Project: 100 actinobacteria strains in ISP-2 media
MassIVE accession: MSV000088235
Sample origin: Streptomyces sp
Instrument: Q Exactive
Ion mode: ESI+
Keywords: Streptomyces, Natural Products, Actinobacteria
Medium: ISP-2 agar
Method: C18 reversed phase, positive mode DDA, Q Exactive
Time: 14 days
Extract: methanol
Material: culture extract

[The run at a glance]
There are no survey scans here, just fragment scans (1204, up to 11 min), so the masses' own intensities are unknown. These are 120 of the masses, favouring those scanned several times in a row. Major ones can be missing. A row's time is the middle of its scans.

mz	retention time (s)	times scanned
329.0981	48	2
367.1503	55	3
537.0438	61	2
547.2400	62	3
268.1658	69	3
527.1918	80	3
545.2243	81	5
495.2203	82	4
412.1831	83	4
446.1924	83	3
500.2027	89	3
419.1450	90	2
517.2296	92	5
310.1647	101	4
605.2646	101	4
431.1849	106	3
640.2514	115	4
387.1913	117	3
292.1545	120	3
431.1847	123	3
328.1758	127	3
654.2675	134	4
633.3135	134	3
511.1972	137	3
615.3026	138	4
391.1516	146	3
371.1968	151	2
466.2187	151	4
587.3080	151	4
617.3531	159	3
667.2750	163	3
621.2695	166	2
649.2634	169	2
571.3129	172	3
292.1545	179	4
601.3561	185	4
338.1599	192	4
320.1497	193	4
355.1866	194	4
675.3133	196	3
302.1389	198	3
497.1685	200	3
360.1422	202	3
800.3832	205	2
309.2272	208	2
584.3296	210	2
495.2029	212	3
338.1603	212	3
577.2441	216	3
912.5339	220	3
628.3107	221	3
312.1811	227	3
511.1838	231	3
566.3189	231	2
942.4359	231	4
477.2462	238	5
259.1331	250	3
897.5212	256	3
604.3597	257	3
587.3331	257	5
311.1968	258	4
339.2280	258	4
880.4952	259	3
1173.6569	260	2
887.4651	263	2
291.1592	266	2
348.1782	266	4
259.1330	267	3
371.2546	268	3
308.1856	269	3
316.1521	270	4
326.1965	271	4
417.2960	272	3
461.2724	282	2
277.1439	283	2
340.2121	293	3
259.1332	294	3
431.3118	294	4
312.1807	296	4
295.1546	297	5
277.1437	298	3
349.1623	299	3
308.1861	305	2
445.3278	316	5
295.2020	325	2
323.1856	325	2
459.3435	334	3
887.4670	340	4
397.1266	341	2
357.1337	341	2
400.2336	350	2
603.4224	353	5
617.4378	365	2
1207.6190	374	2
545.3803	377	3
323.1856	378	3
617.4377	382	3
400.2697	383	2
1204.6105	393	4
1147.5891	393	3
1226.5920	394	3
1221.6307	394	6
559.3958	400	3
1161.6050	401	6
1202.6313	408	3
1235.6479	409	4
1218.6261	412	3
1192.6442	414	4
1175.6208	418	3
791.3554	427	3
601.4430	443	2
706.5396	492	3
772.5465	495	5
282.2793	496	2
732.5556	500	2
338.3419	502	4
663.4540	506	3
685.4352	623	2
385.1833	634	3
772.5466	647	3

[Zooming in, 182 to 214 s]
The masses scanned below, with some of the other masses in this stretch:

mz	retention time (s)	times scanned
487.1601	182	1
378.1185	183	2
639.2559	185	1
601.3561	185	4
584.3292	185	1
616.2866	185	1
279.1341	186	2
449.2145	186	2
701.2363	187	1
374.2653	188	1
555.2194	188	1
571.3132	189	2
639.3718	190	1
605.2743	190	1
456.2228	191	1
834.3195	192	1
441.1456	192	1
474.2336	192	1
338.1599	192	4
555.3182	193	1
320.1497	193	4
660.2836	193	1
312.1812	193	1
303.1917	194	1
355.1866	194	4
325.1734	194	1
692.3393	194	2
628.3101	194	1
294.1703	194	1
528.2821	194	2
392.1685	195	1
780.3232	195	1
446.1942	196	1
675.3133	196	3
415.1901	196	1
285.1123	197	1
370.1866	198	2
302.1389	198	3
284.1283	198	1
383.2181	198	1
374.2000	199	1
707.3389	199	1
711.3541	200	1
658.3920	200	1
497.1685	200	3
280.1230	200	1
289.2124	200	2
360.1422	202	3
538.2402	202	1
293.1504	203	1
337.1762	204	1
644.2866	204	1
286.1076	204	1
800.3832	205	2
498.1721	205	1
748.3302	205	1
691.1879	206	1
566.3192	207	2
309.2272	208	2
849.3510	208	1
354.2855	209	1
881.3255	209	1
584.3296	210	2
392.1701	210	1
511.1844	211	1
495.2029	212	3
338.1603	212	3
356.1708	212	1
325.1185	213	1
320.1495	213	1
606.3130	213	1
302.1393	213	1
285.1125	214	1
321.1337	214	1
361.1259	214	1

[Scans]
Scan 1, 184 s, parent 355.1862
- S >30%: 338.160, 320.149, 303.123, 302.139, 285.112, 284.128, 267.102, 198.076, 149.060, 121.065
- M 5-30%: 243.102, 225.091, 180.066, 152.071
Likely formula C17H23NO6 ([M+NH4]+, ion C17H27N2O6+). (p = 0.97)

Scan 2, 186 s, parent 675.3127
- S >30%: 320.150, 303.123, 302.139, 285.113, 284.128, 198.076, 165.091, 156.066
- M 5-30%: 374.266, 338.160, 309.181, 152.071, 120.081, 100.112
Comes out with scan 1, and together they fit one molecule, C17H23NO6, as [M+NH4]+ there and [2M+H]+ here. The ion is then C34H47N2O12+.

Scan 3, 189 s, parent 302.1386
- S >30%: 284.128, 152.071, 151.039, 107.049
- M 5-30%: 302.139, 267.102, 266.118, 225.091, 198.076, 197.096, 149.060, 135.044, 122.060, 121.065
Comes out with scan 1, and together they fit one molecule, C17H23NO6, as [M+NH4]+ there and [M+H-2H2O]+ here. The ion is then C17H20NO4+.

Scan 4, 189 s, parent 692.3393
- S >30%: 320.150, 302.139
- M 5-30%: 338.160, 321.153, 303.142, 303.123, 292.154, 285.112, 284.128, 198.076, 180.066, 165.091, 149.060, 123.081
Comes out with scan 1, and the two masses fit one molecule, C17H23NO6, as [M+NH4]+ there and [2M+NH4]+ here. That would make the ion C34H50N3O12+.

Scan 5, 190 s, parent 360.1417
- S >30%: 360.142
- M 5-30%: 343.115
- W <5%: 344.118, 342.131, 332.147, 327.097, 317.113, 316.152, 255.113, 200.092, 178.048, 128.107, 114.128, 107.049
Likely formula C17H23NO6 ([M+Na]+, ion C17H23NNaO6+). (p = 0.93)

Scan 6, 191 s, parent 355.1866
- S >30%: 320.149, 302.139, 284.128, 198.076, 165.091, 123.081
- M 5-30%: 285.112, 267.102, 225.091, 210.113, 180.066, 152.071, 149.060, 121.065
Likely formula C17H23NO6 ([M+NH4]+, ion C17H27N2O6+). (p = 0.96)

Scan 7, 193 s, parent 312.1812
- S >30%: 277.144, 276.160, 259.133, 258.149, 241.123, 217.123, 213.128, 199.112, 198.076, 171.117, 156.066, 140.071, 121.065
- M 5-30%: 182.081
Ion formula C16H26NO5+; adduct and structure open. (p = 1.00)

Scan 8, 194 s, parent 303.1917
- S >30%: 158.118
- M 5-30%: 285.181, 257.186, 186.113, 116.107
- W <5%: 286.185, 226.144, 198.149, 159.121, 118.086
Likely formula C14H26N2O5 ([M+H]+, ion C14H27N2O5+). (p = 0.99) Class: Carboxylic acids and derivatives.

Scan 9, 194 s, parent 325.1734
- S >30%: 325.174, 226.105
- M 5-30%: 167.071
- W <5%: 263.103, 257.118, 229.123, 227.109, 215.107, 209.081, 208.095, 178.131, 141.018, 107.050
Comes out with scan 8, and the two masses fit one molecule, C14H26N2O5, as [M+H]+ there and [M+Na]+ here. So this ion is probably C14H26N2NaO5+.

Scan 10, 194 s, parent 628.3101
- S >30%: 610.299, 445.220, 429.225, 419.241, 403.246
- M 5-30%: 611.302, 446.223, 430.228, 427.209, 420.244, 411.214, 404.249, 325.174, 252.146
Losses from the precursor: H2O to 610.299. No formula scored well. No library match.

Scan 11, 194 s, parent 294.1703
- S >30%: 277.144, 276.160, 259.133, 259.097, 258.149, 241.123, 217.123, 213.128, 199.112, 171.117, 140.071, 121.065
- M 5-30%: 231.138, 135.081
Ion formula C16H24NO4+; adduct and structure open. (p = 0.99)

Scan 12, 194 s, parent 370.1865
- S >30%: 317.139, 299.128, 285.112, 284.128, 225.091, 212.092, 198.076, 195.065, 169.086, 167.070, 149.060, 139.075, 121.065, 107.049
Likely formula C18H27NO7 ([M+H]+, ion C18H28NO7+). (p = 0.84)

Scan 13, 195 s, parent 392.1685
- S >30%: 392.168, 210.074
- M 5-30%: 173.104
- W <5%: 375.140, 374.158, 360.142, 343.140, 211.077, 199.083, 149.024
Elutes with scan 12, and the two masses fit one molecule, C18H27NO7, as [M+H]+ there and [M+Na]+ here. The ion is then C18H27NNaO7+.

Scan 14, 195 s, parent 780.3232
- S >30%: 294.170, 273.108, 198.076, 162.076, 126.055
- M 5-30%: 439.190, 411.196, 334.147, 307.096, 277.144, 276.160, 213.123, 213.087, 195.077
No formula scored well. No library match.

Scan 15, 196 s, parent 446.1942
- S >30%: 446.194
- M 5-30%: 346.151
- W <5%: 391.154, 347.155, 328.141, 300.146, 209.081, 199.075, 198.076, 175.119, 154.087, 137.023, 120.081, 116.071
By mass alone: 154.087 C8H12NO2+, 120.081 C8H10N+, 116.071 C5H10NO2+. Commonly read as 120.081 (phenylalanine immonium), though other structures fit. No formula scored well. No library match.

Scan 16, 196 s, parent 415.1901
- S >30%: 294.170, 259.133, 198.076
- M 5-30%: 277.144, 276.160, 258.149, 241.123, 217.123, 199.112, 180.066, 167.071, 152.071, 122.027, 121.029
Likely formula C19H30N2O6S ([M+H]+, ion C19H31N2O6S+). (p = 0.82)

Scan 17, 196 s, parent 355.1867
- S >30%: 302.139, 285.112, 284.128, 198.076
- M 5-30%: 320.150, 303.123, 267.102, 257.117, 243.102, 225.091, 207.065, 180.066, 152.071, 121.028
Likely formula C17H23NO6 ([M+NH4]+, ion C17H27N2O6+). (p = 0.97)

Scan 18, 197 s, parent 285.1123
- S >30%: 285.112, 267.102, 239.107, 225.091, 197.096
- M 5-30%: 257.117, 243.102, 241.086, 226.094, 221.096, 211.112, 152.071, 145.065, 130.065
Ion formula C17H17O4+; adduct and structure open. (p = 0.98)

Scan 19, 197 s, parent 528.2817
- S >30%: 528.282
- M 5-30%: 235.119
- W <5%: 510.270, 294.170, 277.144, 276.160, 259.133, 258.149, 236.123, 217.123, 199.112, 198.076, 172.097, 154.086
By mass alone: 154.086 C8H12NO2+. Formula candidates: C26H42NO10+ 0.79; C27H46NO5S2+ 0.11. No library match.

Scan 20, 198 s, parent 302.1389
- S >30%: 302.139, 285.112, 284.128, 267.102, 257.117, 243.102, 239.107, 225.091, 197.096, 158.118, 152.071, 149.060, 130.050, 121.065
This mass peaks at the same time as that of scan 1, and the two masses fit one molecule, C17H23NO6, as [M+NH4]+ there and [M+H-2H2O]+ here. So this ion is probably C17H20NO4+.

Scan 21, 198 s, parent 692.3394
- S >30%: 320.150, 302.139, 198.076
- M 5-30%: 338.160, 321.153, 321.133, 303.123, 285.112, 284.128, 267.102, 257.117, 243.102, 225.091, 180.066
This mass peaks at the same time as that of scan 1, and the two masses fit one molecule, C17H23NO6, as [M+NH4]+ there and [2M+NH4]+ here. So this ion is probably C34H50N3O12+.

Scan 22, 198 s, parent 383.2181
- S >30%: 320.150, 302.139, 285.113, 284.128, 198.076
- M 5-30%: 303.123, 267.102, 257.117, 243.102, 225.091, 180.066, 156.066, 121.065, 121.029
By mass alone: 156.066 C7H10NO3+, 121.065 C8H9O+. Formula candidates: C19H31N2O6+ 0.14. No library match.

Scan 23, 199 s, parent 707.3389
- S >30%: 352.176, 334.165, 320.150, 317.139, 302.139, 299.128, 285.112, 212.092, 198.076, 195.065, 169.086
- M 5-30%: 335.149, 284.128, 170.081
Formula candidates: C35H51N2O13+ 0.11. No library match.

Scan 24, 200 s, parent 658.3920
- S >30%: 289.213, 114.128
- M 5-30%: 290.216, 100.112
By mass alone: 114.128 C7H16N+, 100.112 C6H14N+. No formula scored well. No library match.

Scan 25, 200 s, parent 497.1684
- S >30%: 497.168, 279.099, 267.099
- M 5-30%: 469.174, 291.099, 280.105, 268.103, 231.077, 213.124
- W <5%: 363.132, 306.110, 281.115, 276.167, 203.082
[M+H]+ of C25H20N8O4; a weak lead is Guanitrypmycin B2-2, Nc1nc2[nH]c(C34CC5C(=O)NC(=Cc6ccc(O)cc6)C(=O)N5C3Nc3ccccc34)nc2c(=O)[nH]1 or something close to it. (p = 0.50).
Possible structures for C25H20N8O4 [M+H]+ (probability): 0.11 Guanitrypmycin B2-2, Nc1nc2[nH]c(C34CC5C(=O)NC(=Cc6ccc(O)cc6)C(=O)N5C3Nc3ccccc34)nc2c(=O)[nH]1; 0.04 Nc1nc2nc(-c3[nH]c4ccccc4c3CC3NC(=O)C(=Cc4ccc(O)cc4)NC3=O)[nH]c2c(=O)[nH]1; 0.85 not listed

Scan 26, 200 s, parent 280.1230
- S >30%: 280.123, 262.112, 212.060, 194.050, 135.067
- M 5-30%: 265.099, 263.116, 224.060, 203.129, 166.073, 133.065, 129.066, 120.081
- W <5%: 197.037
Losses from the precursor: H2O to 262.112, C5H8 to 212.060. Tentative composition C12H18N5OS+. (p = 0.79)

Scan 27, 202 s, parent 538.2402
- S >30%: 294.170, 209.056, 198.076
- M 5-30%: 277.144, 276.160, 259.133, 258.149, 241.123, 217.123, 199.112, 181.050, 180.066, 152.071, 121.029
By mass alone: 152.071 C8H10NO2+. Formula candidates: C25H36N3O10+ 0.08. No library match.

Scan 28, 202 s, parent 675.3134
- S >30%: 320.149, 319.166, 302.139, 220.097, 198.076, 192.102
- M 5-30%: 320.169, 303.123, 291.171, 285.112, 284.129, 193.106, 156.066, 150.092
This mass peaks at the same time as that of scan 1, and the two masses fit one molecule, C17H23NO6, as [M+NH4]+ there and [2M+H]+ here. That would make the ion C34H47N2O12+.

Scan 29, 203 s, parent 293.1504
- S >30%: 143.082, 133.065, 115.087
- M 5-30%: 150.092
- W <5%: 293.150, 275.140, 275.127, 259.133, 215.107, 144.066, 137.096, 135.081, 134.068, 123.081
By mass alone: 150.092 C9H12NO+, 143.082 C6H11N2O2+, 115.087 C5H11N2O+. Formula candidates: C15H21N2O4+ 0.77. If right, neutral C15H20N2O4, [M+H]+. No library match.

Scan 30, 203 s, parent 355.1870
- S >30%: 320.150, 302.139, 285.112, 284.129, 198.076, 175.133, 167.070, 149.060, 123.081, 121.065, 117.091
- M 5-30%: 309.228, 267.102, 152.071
Likely formula C17H23NO6 ([M+NH4]+, ion C17H27N2O6+). (p = 0.94)

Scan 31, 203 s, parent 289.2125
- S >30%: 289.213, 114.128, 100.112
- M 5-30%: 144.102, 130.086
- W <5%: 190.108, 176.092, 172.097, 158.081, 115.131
Ion formula C14H29N2O4+; adduct and structure open. (p = 1.00) Class: Peptidomimetics.

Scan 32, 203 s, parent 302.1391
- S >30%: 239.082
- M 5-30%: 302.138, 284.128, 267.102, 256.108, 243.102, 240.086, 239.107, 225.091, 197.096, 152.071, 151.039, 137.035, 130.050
This mass peaks at the same time as that of scan 1, and the two masses fit one molecule, C17H23NO6, as [M+NH4]+ there and [M+H-2H2O]+ here. The ion is then C17H20NO4+.
Possible structures for C17H19NO4 [M+H]+ (probability): 0.06 COc1ccc(CNC(Cc2ccc(O)cc2)C(=O)O)cc1; 0.94 not listed

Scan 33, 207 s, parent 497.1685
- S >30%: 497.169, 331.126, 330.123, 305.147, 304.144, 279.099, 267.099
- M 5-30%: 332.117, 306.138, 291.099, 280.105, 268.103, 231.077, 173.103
Likely formula C25H20N8O4 ([M+H]+, ion C25H21N8O4+). (p = 0.96).
Possible structures for C25H20N8O4 [M+H]+ (probability): 0.10 Guanitrypmycin B2-2, Nc1nc2[nH]c(C34CC5C(=O)NC(=Cc6ccc(O)cc6)C(=O)N5C3Nc3ccccc34)nc2c(=O)[nH]1; 0.04 Nc1nc2nc(-c3[nH]c4ccccc4c3CC3NC(=O)C(=Cc4ccc(O)cc4)NC3=O)[nH]c2c(=O)[nH]1; 0.86 not listed

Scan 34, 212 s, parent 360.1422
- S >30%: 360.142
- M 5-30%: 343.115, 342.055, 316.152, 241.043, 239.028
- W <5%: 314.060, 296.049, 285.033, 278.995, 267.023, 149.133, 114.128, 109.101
Losses from the precursor: NH3 to 343.115, CO2 to 316.152. Tentative composition C17H23NNaO6+.

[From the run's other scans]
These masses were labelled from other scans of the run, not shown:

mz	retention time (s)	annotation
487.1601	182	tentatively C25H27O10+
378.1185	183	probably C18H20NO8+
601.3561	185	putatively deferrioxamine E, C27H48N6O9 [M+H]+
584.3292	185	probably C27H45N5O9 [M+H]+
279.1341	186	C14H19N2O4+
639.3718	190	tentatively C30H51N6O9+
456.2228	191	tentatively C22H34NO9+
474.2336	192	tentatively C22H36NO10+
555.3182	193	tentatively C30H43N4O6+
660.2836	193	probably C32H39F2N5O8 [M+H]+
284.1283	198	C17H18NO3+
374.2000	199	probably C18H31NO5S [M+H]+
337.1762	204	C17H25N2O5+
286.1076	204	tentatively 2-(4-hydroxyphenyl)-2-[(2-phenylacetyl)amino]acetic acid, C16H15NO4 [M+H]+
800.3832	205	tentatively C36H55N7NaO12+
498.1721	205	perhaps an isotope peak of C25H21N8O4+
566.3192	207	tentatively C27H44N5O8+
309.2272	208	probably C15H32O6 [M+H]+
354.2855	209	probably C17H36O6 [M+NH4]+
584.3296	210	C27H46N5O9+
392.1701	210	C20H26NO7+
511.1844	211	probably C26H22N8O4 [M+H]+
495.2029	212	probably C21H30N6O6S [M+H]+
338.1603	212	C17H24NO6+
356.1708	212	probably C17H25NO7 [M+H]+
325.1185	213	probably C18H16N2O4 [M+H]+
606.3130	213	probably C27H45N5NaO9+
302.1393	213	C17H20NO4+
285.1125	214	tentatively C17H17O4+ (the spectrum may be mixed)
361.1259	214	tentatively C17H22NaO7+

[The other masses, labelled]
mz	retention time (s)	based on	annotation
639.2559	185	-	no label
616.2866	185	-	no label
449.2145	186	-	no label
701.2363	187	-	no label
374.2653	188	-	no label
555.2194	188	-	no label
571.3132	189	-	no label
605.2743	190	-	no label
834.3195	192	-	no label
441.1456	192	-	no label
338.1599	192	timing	probably [M+H]+ of the molecule that gives 355.1866 (C17H23NO6)
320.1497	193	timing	probably [M+H-H2O]+ of the molecule that gives 355.1866 (C17H23NO6)
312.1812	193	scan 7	C16H26NO5+
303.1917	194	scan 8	probably C14H26N2O5 [M+H]+
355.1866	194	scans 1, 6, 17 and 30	probably C17H23NO6 [M+NH4]+
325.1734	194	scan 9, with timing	probably [M+Na]+ of the molecule that gives 303.1917 (C14H26N2O5)
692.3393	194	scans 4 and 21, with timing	probably [2M+NH4]+ of the molecule that gives 355.1866 (C17H23NO6)
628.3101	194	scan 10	no label
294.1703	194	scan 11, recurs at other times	C16H24NO4+ (perhaps background, or a peak's tail)
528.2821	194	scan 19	no label
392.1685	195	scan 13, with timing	probably [M+Na]+ of the molecule that gives 370.1866 (C18H27NO7)
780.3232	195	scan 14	no label
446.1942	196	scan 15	no label
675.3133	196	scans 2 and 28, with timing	probably [2M+H]+ of the molecule that gives 355.1866 (C17H23NO6)
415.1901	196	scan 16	probably C19H30N2O6S [M+H]+
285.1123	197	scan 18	C17H17O4+
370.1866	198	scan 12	probably C18H27NO7 [M+H]+
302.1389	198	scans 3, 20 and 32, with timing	probably [M+H-2H2O]+ of the molecule that gives 355.1866 (C17H23NO6)
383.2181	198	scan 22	no label
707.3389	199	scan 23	no label
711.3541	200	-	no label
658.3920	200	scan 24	no label
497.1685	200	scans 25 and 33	tentatively Guanitrypmycin B2-2 or an isomer, C25H20N8O4 [M+H]+
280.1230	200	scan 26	tentatively C12H18N5OS+
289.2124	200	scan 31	C14H29N2O4+
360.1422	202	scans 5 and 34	probably C17H23NO6 [M+Na]+
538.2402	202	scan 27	no label
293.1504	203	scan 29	no label
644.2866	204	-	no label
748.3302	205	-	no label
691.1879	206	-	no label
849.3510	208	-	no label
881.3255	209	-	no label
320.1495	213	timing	probably [M+H-2H2O]+ of the molecule that gives 356.1708 (C17H25NO7)
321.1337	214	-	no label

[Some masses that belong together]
- At 194 s, 2 masses probably come from one molecule, C14H26N2O5: 303.1917 [M+H]+ and 325.1734 [M+Na]+.
- At 194 s, 6 masses probably come from one molecule, C17H23NO6: 355.1866 [M+NH4]+, 338.1599 [M+H]+, 320.1497 [M+H-H2O]+, 302.1389 [M+H-2H2O]+, 675.3133 [2M+H]+ and 692.3393 [2M+NH4]+.
- At 198 s, 2 masses probably come from one molecule, C18H27NO7: 370.1866 [M+H]+ and 392.1685 [M+Na]+.
- At 212 s, 2 masses probably come from one molecule, C17H25NO7: 356.1708 [M+H]+ and 320.1495 [M+H-2H2O]+.